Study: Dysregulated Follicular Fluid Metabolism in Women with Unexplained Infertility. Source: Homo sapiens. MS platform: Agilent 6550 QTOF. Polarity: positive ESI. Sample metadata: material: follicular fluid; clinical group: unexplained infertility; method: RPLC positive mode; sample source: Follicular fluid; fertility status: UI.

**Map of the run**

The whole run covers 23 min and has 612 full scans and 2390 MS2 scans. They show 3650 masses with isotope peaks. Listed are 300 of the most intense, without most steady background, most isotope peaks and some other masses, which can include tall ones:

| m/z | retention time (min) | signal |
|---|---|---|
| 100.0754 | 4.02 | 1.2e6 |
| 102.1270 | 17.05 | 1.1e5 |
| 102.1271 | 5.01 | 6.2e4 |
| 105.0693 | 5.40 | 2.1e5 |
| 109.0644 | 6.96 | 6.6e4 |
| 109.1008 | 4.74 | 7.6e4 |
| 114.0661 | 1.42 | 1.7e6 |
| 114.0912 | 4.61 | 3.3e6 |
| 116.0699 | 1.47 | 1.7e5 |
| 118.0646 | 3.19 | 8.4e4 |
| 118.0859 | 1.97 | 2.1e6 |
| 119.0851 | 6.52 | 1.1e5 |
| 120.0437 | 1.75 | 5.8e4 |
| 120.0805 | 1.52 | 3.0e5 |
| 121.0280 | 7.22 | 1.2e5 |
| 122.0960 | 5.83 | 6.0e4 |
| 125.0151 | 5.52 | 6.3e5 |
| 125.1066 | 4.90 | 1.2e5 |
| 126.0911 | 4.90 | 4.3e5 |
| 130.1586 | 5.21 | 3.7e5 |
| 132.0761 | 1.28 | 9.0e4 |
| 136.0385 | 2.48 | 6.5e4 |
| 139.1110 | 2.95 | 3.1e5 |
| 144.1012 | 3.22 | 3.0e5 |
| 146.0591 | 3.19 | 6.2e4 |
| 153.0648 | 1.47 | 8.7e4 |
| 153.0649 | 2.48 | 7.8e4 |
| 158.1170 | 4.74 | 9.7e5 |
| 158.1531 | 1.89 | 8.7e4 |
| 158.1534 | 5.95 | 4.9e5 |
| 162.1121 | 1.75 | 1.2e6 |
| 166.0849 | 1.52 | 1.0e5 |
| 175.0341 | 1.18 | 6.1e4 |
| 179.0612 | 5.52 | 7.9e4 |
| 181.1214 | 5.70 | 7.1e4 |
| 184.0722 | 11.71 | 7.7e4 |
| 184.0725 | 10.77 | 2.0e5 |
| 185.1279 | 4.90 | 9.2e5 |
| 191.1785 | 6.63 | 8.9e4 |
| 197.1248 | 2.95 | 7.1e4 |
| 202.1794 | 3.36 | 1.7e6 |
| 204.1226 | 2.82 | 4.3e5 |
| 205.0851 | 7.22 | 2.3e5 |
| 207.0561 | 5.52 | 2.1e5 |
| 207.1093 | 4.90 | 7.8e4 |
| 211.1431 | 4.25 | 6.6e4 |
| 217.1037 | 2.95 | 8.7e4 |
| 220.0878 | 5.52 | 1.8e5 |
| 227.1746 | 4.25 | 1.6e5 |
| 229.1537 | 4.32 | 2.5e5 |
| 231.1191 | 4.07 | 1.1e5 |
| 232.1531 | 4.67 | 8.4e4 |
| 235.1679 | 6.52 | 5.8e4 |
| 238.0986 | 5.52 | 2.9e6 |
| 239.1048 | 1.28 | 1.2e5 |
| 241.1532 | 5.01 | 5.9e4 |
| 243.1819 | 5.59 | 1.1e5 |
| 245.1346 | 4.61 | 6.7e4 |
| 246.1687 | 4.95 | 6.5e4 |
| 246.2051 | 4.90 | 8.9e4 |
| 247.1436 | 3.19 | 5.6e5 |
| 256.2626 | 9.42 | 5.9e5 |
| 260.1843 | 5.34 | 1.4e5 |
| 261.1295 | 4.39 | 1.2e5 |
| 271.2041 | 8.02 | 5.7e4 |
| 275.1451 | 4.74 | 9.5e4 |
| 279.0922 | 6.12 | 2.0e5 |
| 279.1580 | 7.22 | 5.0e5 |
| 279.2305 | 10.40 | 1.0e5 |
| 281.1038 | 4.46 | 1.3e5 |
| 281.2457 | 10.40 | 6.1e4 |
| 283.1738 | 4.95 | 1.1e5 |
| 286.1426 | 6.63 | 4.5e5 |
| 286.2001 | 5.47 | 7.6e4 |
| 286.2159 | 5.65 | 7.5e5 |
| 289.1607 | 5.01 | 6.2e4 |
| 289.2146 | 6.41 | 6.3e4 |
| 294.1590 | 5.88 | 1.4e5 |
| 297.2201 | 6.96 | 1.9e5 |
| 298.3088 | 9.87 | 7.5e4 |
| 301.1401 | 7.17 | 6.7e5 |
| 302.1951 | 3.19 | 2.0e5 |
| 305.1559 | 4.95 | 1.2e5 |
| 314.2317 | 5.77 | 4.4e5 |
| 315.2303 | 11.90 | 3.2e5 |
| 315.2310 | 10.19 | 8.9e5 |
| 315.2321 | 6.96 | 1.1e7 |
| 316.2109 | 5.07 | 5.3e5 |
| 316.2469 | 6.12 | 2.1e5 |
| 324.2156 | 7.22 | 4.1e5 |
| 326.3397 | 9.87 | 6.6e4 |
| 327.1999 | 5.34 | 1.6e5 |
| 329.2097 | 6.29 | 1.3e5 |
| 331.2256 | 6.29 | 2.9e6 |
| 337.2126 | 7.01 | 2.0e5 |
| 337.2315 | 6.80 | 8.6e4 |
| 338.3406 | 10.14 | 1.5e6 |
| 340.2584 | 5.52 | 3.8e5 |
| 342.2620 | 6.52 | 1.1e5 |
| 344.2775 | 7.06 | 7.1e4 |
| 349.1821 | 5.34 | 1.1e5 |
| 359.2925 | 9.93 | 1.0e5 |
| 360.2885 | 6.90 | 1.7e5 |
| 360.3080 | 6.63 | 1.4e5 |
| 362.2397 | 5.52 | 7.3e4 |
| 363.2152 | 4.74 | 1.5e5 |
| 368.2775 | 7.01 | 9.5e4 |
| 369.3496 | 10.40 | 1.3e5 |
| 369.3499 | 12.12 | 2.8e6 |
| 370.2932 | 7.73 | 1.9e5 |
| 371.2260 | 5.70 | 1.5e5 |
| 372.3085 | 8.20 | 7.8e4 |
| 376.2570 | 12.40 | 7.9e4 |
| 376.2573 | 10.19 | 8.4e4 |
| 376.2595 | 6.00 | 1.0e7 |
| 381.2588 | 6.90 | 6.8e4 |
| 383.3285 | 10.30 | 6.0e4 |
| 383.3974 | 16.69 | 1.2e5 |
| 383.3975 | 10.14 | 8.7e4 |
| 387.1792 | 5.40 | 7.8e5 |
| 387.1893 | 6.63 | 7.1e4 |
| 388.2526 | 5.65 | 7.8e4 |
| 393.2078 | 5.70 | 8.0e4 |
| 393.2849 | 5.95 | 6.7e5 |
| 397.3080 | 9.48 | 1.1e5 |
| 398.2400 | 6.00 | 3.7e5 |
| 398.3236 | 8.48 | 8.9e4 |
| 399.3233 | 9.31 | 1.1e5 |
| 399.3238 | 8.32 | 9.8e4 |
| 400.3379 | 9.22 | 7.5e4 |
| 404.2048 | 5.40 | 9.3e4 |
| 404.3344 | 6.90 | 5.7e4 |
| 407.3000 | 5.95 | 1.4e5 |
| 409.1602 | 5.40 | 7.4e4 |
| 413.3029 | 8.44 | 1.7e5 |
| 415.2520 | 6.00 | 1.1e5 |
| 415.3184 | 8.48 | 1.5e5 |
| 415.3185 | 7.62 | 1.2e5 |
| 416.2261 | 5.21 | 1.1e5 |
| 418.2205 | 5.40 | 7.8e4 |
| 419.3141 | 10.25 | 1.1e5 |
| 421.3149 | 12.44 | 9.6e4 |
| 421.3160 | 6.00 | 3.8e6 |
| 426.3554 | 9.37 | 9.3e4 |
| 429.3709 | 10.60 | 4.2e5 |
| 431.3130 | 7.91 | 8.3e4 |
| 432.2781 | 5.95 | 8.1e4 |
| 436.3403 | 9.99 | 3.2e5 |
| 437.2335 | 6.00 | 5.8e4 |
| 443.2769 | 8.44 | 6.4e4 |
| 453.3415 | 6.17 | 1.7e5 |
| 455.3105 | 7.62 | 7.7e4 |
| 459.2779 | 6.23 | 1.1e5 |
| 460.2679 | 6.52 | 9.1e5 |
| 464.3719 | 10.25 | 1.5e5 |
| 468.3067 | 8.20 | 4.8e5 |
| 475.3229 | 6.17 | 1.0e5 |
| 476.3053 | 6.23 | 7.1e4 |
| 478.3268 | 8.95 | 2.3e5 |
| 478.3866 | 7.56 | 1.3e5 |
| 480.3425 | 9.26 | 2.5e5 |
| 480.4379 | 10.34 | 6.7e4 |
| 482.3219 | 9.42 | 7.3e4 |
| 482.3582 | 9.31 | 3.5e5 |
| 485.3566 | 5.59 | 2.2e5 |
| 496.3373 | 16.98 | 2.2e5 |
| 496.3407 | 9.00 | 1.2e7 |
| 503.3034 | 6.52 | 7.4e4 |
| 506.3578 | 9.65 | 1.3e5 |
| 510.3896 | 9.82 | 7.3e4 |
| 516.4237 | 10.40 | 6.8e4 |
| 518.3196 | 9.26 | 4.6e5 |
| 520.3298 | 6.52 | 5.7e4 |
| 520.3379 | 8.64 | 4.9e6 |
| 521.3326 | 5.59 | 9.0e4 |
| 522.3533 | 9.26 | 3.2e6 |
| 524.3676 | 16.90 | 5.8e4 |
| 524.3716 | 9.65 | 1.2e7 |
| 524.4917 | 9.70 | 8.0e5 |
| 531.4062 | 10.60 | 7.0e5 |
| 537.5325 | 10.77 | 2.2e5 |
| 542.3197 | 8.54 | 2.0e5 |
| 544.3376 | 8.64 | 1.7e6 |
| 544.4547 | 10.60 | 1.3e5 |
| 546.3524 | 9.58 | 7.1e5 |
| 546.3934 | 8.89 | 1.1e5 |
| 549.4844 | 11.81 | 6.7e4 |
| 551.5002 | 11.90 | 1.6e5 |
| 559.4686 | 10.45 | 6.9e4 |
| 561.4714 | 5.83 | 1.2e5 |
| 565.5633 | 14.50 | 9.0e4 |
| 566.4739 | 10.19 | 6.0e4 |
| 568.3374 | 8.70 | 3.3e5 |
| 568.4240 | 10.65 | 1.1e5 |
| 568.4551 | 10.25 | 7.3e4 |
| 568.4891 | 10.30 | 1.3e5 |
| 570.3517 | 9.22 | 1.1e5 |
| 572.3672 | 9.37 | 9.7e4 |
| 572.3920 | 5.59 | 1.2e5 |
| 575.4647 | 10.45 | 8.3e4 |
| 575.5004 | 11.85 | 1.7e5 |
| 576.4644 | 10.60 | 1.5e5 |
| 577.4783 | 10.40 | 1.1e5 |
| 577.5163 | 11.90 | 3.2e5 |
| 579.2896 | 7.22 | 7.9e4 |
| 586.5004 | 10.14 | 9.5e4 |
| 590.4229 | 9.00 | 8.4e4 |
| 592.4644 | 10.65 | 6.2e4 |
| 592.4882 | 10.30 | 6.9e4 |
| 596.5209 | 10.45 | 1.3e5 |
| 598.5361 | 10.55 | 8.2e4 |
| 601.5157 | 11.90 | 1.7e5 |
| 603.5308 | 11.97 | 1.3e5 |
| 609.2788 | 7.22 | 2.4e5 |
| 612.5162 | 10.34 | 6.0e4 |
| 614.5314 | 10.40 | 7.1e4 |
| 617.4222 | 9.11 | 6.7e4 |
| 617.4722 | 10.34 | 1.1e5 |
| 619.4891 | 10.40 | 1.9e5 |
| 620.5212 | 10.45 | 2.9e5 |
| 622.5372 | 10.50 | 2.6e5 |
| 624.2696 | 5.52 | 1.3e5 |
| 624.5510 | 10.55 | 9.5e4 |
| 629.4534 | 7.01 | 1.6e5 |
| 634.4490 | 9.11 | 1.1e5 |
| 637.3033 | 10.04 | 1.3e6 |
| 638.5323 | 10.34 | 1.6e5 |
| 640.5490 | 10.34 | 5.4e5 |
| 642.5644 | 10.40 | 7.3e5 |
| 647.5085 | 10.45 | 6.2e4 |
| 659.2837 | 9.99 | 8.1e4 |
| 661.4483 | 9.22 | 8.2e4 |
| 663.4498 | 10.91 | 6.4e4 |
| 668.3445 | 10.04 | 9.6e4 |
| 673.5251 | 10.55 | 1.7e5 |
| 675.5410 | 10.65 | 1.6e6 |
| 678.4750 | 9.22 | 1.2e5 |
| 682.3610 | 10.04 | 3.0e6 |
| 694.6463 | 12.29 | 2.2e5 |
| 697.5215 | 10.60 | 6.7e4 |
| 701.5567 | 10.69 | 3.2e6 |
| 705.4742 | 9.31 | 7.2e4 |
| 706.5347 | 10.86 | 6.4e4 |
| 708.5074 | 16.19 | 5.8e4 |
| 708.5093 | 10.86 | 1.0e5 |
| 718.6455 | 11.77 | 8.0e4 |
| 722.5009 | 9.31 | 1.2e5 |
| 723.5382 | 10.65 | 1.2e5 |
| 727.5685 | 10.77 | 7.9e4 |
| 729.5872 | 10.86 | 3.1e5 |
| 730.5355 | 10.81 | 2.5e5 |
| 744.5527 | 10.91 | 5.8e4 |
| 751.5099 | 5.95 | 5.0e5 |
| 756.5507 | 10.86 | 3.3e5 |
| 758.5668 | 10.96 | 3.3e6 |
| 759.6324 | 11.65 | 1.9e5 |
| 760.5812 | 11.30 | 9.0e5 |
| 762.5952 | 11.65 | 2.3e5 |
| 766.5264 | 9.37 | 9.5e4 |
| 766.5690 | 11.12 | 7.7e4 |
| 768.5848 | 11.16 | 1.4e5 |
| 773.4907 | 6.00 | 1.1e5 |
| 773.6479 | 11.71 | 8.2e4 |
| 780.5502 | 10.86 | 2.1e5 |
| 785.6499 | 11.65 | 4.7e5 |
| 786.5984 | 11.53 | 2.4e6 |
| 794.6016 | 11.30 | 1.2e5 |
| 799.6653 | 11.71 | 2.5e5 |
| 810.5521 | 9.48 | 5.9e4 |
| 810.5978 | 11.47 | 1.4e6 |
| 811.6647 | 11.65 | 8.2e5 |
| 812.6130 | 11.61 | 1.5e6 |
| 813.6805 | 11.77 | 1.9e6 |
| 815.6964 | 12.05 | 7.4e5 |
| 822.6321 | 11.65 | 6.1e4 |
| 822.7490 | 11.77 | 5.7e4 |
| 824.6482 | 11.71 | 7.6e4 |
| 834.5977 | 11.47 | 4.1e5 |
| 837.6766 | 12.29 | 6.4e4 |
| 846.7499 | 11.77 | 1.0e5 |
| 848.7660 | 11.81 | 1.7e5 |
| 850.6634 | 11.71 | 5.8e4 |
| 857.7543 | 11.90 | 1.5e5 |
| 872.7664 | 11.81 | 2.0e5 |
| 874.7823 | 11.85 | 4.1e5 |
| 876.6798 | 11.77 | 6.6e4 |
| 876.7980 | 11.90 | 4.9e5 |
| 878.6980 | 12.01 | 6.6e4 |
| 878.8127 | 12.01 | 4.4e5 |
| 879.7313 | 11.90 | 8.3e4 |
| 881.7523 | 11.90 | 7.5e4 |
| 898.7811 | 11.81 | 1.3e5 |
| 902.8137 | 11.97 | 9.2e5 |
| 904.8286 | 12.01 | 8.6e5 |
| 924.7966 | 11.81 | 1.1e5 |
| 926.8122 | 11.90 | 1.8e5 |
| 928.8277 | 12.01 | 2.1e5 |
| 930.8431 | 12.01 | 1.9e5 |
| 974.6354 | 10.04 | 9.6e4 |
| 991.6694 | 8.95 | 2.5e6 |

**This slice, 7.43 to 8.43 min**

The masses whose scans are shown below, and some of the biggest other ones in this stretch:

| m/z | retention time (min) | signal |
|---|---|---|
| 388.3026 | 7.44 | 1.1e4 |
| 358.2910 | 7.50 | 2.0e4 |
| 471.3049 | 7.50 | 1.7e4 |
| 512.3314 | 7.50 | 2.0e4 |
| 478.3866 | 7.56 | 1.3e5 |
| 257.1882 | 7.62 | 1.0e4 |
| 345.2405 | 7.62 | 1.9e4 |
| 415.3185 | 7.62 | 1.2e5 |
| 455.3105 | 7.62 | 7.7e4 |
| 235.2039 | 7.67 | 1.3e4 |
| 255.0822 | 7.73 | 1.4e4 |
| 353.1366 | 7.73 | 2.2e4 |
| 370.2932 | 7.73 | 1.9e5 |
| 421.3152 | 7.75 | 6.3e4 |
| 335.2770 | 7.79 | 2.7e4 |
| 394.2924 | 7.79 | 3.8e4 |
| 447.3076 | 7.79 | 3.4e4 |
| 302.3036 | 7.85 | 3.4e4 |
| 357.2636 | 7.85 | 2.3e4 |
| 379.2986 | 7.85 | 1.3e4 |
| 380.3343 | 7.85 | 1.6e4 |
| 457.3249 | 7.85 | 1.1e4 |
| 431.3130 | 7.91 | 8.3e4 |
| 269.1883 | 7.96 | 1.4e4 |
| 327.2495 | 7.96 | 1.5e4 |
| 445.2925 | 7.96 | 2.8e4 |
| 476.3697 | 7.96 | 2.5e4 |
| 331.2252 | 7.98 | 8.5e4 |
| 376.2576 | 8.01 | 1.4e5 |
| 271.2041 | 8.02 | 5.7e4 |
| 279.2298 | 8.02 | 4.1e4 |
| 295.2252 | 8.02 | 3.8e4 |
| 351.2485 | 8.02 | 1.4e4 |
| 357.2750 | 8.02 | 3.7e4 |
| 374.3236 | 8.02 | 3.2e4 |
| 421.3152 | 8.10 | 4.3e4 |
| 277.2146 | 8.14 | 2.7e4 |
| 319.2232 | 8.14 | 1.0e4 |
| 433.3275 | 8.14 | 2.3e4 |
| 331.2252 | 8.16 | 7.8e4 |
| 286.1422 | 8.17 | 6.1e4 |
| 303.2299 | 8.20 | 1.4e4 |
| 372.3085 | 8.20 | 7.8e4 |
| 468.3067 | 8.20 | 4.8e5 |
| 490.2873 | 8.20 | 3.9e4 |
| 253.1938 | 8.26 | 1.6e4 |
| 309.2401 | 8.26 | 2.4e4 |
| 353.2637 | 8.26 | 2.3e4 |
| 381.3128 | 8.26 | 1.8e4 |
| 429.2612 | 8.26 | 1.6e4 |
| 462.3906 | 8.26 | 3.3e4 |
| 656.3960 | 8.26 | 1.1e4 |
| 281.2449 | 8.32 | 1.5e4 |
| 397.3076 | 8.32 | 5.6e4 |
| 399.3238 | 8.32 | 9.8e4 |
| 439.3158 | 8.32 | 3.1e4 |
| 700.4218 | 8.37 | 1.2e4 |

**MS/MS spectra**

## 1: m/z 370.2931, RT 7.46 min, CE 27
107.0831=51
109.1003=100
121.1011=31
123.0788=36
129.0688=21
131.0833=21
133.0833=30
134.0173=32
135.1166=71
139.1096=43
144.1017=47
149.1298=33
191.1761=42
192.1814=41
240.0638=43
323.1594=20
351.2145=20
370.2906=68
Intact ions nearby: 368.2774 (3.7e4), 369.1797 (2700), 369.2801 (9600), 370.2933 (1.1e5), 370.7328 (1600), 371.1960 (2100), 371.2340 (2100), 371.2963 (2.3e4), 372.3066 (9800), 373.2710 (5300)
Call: Fragments with one fitting formula: 144.1017 C7H14NO2+, 135.1166 C10H15+, 129.0688 C10H9+, 121.1011 C9H13+, 109.1003 C8H13+. No confident formula. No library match.

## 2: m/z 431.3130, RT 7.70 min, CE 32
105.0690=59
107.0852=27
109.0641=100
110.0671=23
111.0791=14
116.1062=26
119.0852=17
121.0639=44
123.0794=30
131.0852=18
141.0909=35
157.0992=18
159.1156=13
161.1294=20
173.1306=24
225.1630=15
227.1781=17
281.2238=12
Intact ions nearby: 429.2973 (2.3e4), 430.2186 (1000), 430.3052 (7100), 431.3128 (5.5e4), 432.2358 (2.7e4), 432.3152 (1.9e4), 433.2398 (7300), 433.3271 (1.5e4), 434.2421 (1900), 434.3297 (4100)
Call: Ion formula probably C27H43O4+.
Peak assignments: 105.0690 C8H9+; 107.0852 C8H11+; 109.0641 C7H9O+; 111.0791 C7H11O+; 119.0852 C9H11+; 121.0639 C8H9O+; 123.0794 C8H11O+; 131.0852 C10H11+; 141.0909 C8H13O2+; 159.1156 C12H15+; 173.1306 C13H17+; 225.1630 C17H21+; 227.1781 C17H23+; 281.2238 C21H29+ loss of C6H14O4

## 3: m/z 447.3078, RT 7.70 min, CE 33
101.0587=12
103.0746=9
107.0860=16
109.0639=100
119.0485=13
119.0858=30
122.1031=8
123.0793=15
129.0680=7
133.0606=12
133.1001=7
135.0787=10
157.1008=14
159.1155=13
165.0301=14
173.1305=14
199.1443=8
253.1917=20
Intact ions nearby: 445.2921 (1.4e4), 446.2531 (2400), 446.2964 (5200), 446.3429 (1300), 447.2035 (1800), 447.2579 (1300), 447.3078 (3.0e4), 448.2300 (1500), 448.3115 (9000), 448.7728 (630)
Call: Ion formula probably C27H43O5+.
Candidates for C27H42O5 [M+H]+, with the chance of each: CC(CCC(O)C(C)C(=O)O)C1CCC2C3C(O)CC4=CC(=O)CCC4(C)C3CCC12C 9%; CC(=O)OC1C2OC3(CCC4C(C)(CC(O)C5C(C)(C)CCCC54C)C3)C1CC(=O)C2C 3%; trihydroxy-24-oxocalciol, C=C1C(=CC=C2CCCC3(C)C2CCC3C(C)CC(O)C(=O)C(C)(C)O)CC(O)CC1O 3%; not listed 85%
Peak assignments: 101.0587 C5H9O2+; 103.0746 C5H11O2+; 109.0639 C7H9O+; 119.0485 C8H7O+; 119.0858 C9H11+; 123.0793 C8H11O+; 133.1001 C10H13+; 135.0787 C9H11O+; 157.1008 C12H13+; 159.1155 C12H15+; 173.1305 C13H17+

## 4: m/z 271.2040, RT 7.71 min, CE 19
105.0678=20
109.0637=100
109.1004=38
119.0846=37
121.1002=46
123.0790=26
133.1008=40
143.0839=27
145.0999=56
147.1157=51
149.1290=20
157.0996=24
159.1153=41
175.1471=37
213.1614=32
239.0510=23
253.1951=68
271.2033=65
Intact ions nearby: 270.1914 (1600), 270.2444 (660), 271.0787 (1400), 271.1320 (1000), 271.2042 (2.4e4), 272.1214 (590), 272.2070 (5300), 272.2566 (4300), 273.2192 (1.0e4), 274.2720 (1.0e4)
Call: Composition C19H27O+; not identified further.
Candidates for C19H26O [M+H]+, with the chance of each: Androstadienoned, CC12C=CCC1C1CCC3=CC(=O)CCC3(C)C1CC2 8%; CC12CCC(=O)C=C1CCC1C2CCC23CC2CCC13 5%; CC1CC=C2C1CCC1C2CCC2=CC(=O)CCC21C 5%; not listed 82%
Peak assignments: 109.0637 C7H9O+ loss of C12H18; 109.1004 C8H13+ loss of C11H14O; 119.0846 C9H11+ loss of C10H16O; 121.1002 C9H13+ loss of C10H14O; 123.0790 C8H11O+ loss of C11H16; 133.1008 C10H13+ loss of C9H14O; 143.0839 C11H11+ loss of C8H16O; 145.0999 C11H13+ loss of C8H14O; 147.1157 C11H15+ loss of C8H12O; 157.0996 C12H13+ loss of C7H14O; 159.1153 C12H15+ loss of C7H12O; 175.1471 C13H19+ loss of C6H8O; 271.2033 C19H27O+ precursor

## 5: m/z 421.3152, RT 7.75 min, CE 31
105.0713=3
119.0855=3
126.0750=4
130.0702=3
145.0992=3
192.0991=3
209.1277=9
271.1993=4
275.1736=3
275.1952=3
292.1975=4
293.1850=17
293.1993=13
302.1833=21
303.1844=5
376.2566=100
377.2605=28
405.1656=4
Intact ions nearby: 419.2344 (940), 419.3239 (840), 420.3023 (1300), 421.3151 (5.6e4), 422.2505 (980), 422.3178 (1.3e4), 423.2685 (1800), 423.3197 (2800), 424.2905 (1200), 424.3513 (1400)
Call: Mass differences fit C2H7N to 376.2566. Tentative formulas, best first: C23H41N4O3+ 0.43. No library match.

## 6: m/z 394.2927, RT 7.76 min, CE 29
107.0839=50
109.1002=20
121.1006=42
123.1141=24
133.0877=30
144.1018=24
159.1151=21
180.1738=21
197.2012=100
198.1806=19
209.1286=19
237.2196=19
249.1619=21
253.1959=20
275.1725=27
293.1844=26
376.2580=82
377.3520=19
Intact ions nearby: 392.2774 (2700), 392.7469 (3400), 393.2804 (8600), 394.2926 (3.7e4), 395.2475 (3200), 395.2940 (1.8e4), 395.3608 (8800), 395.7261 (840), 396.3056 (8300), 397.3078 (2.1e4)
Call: Fragments with one fitting formula: 144.1018 C7H14NO2+, 121.1006 C9H13+, 109.1002 C8H13+. No confident formula. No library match.

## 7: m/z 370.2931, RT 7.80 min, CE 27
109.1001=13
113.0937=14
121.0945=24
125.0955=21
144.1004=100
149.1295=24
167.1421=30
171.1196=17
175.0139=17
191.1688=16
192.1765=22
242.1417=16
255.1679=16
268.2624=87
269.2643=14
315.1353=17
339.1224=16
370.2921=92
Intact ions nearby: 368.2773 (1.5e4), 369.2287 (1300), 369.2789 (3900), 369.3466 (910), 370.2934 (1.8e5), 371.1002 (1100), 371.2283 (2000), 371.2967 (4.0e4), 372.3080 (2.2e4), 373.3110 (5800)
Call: Composition C21H40NO4+; not identified further.

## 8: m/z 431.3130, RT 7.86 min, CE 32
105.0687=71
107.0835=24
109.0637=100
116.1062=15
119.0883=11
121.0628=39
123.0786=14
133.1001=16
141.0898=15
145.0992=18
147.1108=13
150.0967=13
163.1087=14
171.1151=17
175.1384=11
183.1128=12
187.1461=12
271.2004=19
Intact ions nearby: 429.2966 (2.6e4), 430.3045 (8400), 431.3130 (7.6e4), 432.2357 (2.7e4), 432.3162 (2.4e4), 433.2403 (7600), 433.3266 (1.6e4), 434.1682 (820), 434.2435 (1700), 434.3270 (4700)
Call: C27H43O4+; most likely C27H42O4 as [M+H]+. No structure assigned. Likely class: Steroids and steroid derivatives. A better scan would help confirm this.
Peak assignments: 105.0687 C8H9+; 109.0637 C7H9O+; 133.1001 C10H13+; 141.0898 C8H13O2+; 171.1151 C13H15+; 187.1461 C14H19+

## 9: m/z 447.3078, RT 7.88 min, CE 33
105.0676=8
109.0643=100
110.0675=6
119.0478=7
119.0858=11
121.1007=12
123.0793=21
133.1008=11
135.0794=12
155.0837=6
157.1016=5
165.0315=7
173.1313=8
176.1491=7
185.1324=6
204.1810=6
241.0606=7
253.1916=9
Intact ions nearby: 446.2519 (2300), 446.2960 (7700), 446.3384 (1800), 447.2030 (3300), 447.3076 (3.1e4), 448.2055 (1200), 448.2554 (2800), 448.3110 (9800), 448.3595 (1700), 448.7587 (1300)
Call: Ion formula probably C27H43O5+. A better scan would help confirm this.
Peak assignments: 109.0643 C7H9O+; 119.0478 C8H7O+; 121.1007 C9H13+; 123.0793 C8H11O+; 133.1008 C10H13+; 135.0794 C9H11O+; 155.0837 C12H11+; 173.1313 C13H17+; 185.1324 C14H17+

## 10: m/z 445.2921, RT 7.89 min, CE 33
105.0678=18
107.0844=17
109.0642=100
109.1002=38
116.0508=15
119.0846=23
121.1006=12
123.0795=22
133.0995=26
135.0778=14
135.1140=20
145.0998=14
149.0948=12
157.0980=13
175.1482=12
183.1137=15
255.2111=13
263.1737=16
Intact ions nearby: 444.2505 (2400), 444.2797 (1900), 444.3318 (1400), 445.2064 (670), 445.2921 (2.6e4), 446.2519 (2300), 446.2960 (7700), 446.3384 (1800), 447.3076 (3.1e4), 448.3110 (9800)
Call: Ion formula probably C27H41O5+.
Peak assignments: 107.0844 C8H11+; 109.0642 C7H9O+; 109.1002 C8H13+; 119.0846 C9H11+; 121.1006 C9H13+; 123.0795 C8H11O+; 133.0995 C10H13+; 145.0998 C11H13+; 149.0948 C10H13O+

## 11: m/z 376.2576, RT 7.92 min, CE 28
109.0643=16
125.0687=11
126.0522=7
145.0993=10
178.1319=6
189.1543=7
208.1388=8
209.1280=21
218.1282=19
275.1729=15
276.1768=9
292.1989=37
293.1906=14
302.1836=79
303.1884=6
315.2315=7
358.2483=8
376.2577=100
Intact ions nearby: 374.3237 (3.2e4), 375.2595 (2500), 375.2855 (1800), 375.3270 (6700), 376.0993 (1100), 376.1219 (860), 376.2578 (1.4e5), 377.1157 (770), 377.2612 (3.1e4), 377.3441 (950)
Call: C21H34N3O3+; most likely C21H33N3O3 as [M+H]+. No structure assigned.
Candidates for C21H33N3O3 [M+H]+, with the chance of each: CC(C)(C)C(=O)Nc1cc(NC(=O)C(C)(C)C)cc(NC(=O)C(C)(C)C)c1 46%; not listed 54%
Peak assignments: 109.0643 C7H9O+; 178.1319 C10H16N3+ loss of C11H18O3; 209.1280 C11H17N2O2+ loss of C10H17NO; 218.1282 C12H16N3O+ loss of C9H18O2; 275.1729 C16H23N2O2+ loss of C5H11NO; 292.1989 C16H26N3O2+ loss of C5H8O; 302.1836 C17H24N3O2+ loss of C4H10O; 358.2483 C21H32N3O2+ loss of H2O; 376.2577 C21H34N3O3+ precursor

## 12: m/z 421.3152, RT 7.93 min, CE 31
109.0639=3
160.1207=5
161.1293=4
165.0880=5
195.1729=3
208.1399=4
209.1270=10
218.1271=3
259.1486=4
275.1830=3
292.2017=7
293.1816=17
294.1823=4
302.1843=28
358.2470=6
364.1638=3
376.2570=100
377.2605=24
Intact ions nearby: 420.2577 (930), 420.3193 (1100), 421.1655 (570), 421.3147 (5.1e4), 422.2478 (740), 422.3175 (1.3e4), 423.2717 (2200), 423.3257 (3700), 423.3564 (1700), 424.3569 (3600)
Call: Mass differences fit C2H7N to 376.2570. Tentative formulas, best first: C23H41N4O3+ 0.20. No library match.

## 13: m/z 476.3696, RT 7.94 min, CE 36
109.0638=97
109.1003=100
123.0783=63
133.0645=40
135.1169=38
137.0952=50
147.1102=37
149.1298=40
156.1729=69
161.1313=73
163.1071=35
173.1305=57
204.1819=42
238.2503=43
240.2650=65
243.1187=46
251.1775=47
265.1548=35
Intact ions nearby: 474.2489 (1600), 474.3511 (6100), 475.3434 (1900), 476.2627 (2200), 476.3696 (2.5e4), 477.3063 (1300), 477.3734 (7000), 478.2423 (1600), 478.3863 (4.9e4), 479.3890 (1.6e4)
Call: Fragments with one fitting formula: 163.1071 C6H15N2O3+, 161.1313 C12H17+, 137.0952 C9H13O+, 109.1003 C8H13+. Tentative formulas, best first: C29H50NO4+ 0.37. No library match.

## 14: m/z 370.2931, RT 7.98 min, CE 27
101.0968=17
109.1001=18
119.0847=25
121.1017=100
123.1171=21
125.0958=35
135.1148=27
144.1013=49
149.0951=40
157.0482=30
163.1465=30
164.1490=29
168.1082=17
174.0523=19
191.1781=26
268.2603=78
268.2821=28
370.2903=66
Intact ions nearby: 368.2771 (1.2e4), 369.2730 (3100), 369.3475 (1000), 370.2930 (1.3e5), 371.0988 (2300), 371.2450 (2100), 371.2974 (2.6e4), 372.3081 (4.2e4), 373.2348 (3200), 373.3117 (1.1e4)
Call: Fragments with one fitting formula: 163.1465 C12H19+, 149.0951 C10H13O+, 144.1013 C7H14NO2+, 125.0958 C8H13O+, 119.0847 C9H11+, 109.1001 C8H13+. No confident formula. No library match.

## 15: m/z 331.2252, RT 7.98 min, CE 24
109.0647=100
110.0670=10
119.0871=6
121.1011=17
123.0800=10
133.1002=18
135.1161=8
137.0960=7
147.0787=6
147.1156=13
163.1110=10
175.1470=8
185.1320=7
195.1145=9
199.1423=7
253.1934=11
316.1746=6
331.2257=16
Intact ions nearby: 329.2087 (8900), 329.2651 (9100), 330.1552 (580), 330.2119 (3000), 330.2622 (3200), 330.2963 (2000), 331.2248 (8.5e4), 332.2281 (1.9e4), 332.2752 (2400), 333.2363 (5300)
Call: Composition C21H31O3+; not identified further. Likely class: Steroids and steroid derivatives.
Peak assignments: 109.0647 C7H9O+; 121.1011 C9H13+; 123.0800 C8H11O+; 133.1002 C10H13+ loss of C11H18O3; 135.1161 C10H15+ loss of C11H16O3; 137.0960 C9H13O+ loss of C12H18O2; 147.0787 C10H11O+ loss of C11H20O2; 147.1156 C11H15+ loss of C10H16O3; 163.1110 C11H15O+ loss of C10H16O2; 175.1470 C13H19+ loss of C8H12O3; 185.1320 C14H17+ loss of C7H14O3; 253.1934 C19H25+ loss of C2H6O3; 331.2257 C21H31O3+ precursor

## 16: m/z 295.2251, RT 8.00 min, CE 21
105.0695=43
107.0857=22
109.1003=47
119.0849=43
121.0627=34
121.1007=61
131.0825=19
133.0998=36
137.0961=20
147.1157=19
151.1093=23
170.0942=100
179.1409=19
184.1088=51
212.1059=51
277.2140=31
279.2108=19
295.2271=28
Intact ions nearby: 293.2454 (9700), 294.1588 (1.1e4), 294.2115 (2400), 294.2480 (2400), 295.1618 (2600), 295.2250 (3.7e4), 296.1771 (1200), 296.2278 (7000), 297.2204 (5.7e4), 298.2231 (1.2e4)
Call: Composition C18H31O3+; not identified further. A better scan would help confirm this.

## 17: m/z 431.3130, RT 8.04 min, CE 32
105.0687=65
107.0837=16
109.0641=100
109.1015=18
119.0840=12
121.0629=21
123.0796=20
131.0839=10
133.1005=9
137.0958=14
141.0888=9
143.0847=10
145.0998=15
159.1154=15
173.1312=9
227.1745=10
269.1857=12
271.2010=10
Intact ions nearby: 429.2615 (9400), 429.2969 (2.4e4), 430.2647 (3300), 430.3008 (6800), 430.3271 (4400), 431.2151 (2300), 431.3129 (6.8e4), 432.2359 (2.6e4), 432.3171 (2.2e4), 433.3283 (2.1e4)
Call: Ion formula probably C27H43O4+.
Peak assignments: 105.0687 C8H9+; 109.0641 C7H9O+; 109.1015 C8H13+; 119.0840 C9H11+; 123.0796 C8H11O+; 131.0839 C10H11+; 133.1005 C10H13+; 137.0958 C9H13O+; 143.0847 C11H11+; 145.0998 C11H13+; 159.1154 C12H15+; 173.1312 C13H17+

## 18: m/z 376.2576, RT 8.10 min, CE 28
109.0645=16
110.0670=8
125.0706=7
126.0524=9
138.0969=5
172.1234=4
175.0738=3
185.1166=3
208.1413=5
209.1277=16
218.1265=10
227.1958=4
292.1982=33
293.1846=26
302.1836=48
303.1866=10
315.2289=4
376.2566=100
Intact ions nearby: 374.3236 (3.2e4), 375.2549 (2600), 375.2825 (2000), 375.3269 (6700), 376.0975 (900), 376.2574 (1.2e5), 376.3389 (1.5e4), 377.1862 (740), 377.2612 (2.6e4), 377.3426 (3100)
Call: Ion formula probably C21H34N3O3+.
Candidates for C21H33N3O3 [M+H]+, with the chance of each: CC(C)(C)C(=O)Nc1cc(NC(=O)C(C)(C)C)cc(NC(=O)C(C)(C)C)c1 38%; not listed 62%
Peak assignments: 109.0645 C7H9O+; 125.0706 C6H9N2O+; 175.0738 C11H11O2+; 185.1166 C10H17O3+ loss of C11H17N3; 209.1277 C11H17N2O2+ loss of C10H17NO; 218.1265 C12H16N3O+ loss of C9H18O2; 293.1846 C16H25N2O3+ loss of C5H9N; 302.1836 C17H24N3O2+ loss of C4H10O; 376.2566 C21H34N3O3+ precursor

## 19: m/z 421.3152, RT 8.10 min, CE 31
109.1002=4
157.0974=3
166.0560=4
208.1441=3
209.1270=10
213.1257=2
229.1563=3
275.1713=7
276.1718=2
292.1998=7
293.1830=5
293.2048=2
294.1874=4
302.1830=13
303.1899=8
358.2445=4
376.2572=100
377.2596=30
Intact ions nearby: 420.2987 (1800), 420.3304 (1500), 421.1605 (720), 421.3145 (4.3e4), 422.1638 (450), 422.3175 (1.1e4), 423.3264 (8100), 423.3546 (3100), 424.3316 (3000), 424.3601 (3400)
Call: Mass differences fit C2H7N to 376.2572. Tentative formulas, best first: C23H41N4O3+ 0.31. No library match.

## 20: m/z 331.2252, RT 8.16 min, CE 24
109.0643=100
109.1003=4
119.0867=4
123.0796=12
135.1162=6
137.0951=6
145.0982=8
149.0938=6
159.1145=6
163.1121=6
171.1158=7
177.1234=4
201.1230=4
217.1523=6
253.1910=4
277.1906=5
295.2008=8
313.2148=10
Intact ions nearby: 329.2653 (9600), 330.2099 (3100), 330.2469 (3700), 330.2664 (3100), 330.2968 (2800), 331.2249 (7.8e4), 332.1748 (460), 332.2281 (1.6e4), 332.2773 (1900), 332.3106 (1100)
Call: [M+H]+ of C21H30O3; probably hydroxyprogesterone, CC(=O)C1(O)CCC2C3CCC4=CC(=O)CCC4(C)C3CCC21C or a near isomer. Likely class: Steroids and steroid derivatives. A better scan would help confirm this.
Candidates for C21H30O3 [M+H]+, with the chance of each: hydroxyprogesterone, CC(=O)C1(O)CCC2C3CCC4=CC(=O)CCC4(C)C3CCC21C 40%; CC(=O)C1(O)CC(C)C2C3CCC4=CC(=O)CCC4C3CCC21C 8%; 16alpha-hydroxyprogesterone, CC(=O)C1C(O)CC2C3CCC4=CC(=O)CCC4(C)C3CCC21C 7%; CC12CCC(=O)C=C1CCC1C2CCC2(C)C1CCC21OC1(C)O 5%; CCC12CCC3C4CCC(=O)C=C4CCC3C1CCC2(O)C(C)=O 5%; not listed 35%
Peak assignments: 109.0643 C7H9O+; 109.1003 C8H13+; 123.0796 C8H11O+; 135.1162 C10H15+ loss of C11H16O3; 137.0951 C9H13O+ loss of C12H18O2; 171.1158 C13H15+ loss of C8H16O3; 313.2148 C21H29O2+ loss of H2O

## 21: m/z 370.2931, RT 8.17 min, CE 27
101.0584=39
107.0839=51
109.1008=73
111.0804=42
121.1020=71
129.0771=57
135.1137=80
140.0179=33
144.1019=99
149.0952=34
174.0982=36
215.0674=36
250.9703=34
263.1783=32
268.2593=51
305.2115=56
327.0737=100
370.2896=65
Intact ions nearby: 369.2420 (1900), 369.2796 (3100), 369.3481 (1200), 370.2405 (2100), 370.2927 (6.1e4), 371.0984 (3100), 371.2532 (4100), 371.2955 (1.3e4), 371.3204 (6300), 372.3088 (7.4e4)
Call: Fragments with one fitting formula: 149.0952 C10H13O+, 111.0804 C7H11O+, 109.1008 C8H13+. No confident formula. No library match.

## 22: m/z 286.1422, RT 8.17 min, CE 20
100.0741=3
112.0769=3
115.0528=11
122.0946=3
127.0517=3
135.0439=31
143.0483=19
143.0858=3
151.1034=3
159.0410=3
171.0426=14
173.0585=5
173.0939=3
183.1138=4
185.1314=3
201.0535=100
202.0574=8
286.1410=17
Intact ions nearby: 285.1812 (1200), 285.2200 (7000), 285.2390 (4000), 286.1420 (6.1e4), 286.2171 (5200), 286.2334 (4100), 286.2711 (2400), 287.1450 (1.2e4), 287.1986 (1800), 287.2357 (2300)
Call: Composition C17H20NO3+; not identified further.
Peak assignments: 115.0528 C9H7+ loss of C8H13NO3; 135.0439 C8H7O2+ loss of C9H13NO; 143.0483 C10H7O+ loss of C7H13NO2; 171.0426 C11H7O2+ loss of C6H13NO; 173.0585 C11H9O2+ loss of C6H11NO; 201.0535 C12H9O3+ loss of C5H11N; 286.1410 C17H20NO3+ precursor

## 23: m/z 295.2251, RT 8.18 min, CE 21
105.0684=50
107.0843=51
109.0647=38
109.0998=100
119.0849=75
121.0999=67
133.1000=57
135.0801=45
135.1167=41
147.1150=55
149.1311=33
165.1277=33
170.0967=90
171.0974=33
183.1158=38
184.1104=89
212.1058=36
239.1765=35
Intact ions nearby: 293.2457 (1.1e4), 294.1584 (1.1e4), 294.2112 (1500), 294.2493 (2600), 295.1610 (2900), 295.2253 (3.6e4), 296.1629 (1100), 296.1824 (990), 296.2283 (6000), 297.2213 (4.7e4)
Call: Composition C18H31O3+; not identified further.
Peak assignments: 105.0684 C8H9+ loss of C10H22O3; 107.0843 C8H11+ loss of C10H20O3; 109.0647 C7H9O+ loss of C11H22O2; 109.0998 C8H13+ loss of C10H18O3; 119.0849 C9H11+ loss of C9H20O3; 121.0999 C9H13+ loss of C9H18O3; 133.1000 C10H13+ loss of C8H18O3; 135.0801 C9H11O+ loss of C9H20O2; 135.1167 C10H15+ loss of C8H16O3; 147.1150 C11H15+ loss of C7H16O3; 149.1311 C11H17+ loss of C7H14O3

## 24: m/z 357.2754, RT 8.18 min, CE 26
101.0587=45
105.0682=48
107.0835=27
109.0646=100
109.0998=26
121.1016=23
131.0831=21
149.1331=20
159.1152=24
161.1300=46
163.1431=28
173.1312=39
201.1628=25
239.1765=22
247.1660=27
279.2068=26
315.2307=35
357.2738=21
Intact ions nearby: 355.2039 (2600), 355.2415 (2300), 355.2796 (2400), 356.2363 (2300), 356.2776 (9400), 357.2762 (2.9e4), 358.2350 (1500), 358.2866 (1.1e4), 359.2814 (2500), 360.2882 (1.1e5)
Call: Composition C24H37O2+; not identified further. A better scan would help confirm this. Much of the strong signal is not assigned to this ion.

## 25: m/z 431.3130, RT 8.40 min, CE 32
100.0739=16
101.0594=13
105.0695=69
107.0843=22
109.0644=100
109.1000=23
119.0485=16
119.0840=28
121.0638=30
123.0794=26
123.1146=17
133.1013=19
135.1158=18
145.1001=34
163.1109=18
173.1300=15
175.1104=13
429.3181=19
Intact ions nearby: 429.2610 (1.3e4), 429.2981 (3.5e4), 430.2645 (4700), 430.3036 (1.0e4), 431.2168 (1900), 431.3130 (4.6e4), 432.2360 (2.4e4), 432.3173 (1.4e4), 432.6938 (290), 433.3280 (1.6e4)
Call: C27H43O4+; most likely C27H42O4 as [M+H]+. No structure assigned.
Peak assignments: 101.0594 C5H9O2+; 105.0695 C8H9+; 107.0843 C8H11+; 109.0644 C7H9O+; 109.1000 C8H13+; 119.0485 C8H7O+; 119.0840 C9H11+; 121.0638 C8H9O+; 123.0794 C8H11O+; 133.1013 C10H13+; 135.1158 C10H15+; 145.1001 C11H13+; 163.1109 C11H15O+; 175.1104 C12H15O+

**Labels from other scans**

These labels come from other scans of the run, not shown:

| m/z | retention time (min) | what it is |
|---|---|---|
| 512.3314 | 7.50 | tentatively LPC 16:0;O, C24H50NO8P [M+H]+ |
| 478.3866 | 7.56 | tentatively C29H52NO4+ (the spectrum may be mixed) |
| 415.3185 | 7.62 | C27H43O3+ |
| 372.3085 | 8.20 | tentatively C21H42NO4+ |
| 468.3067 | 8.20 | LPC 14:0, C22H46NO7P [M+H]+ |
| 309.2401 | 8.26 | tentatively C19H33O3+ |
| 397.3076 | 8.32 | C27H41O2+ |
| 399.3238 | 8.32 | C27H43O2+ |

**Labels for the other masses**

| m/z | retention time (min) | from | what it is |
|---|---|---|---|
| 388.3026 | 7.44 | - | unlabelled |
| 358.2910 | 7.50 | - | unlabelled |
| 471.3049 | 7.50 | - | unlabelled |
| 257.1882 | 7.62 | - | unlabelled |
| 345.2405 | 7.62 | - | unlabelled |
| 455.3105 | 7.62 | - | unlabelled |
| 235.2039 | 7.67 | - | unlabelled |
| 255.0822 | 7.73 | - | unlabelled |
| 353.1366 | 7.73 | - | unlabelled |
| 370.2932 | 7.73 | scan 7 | probably C21H40NO4+ |
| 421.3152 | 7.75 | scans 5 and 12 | unlabelled |
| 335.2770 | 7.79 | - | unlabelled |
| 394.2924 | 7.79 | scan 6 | unlabelled |
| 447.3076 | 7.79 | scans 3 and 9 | tentatively C27H43O5+ |
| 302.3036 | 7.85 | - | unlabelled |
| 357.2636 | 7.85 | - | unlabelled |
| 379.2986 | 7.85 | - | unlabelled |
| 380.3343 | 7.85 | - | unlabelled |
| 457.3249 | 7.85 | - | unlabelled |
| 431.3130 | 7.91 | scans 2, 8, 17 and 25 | probably C27H42O4 [M+H]+ |
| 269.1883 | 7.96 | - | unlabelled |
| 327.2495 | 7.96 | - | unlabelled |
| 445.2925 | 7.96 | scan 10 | tentatively C27H41O5+ |
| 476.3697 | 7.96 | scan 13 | unlabelled |
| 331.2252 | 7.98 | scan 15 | C21H31O3+ |
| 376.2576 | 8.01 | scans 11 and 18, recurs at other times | probably C21H33N3O3 [M+H]+ (perhaps background, or a peak's tail) |
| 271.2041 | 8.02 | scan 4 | C19H27O+ |
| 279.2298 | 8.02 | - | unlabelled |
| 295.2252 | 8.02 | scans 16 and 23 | probably C18H31O3+ |
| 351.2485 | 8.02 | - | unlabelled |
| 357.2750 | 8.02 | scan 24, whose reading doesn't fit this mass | unlabelled |
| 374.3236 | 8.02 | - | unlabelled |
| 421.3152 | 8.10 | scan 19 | unlabelled |
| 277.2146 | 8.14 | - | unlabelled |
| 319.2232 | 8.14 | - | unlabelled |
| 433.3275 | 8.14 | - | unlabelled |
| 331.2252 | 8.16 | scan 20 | likely hydroxyprogesterone or an isomer, C21H30O3 [M+H]+ |
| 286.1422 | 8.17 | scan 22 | C17H20NO3+ |
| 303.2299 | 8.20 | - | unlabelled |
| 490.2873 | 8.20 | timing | probably [M+Na]+ of the molecule that gives 468.3067 (LPC 14:0) |
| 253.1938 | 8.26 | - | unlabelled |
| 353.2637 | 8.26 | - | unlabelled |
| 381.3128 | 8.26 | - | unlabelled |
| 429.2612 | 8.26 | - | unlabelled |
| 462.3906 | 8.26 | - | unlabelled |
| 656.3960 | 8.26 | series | likely a PEG-type polymer or detergent, in a series with steps of C2H4O |
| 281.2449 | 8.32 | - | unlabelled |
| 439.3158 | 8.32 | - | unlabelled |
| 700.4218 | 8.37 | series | likely a PEG-type polymer or detergent, in a series with steps of C2H4O |

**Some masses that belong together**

- At 8.20 min, 2 masses probably come from one molecule, LPC 14:0 (C22H46NO7P): 468.3067 [M+H]+ and 490.2873 [M+Na]+.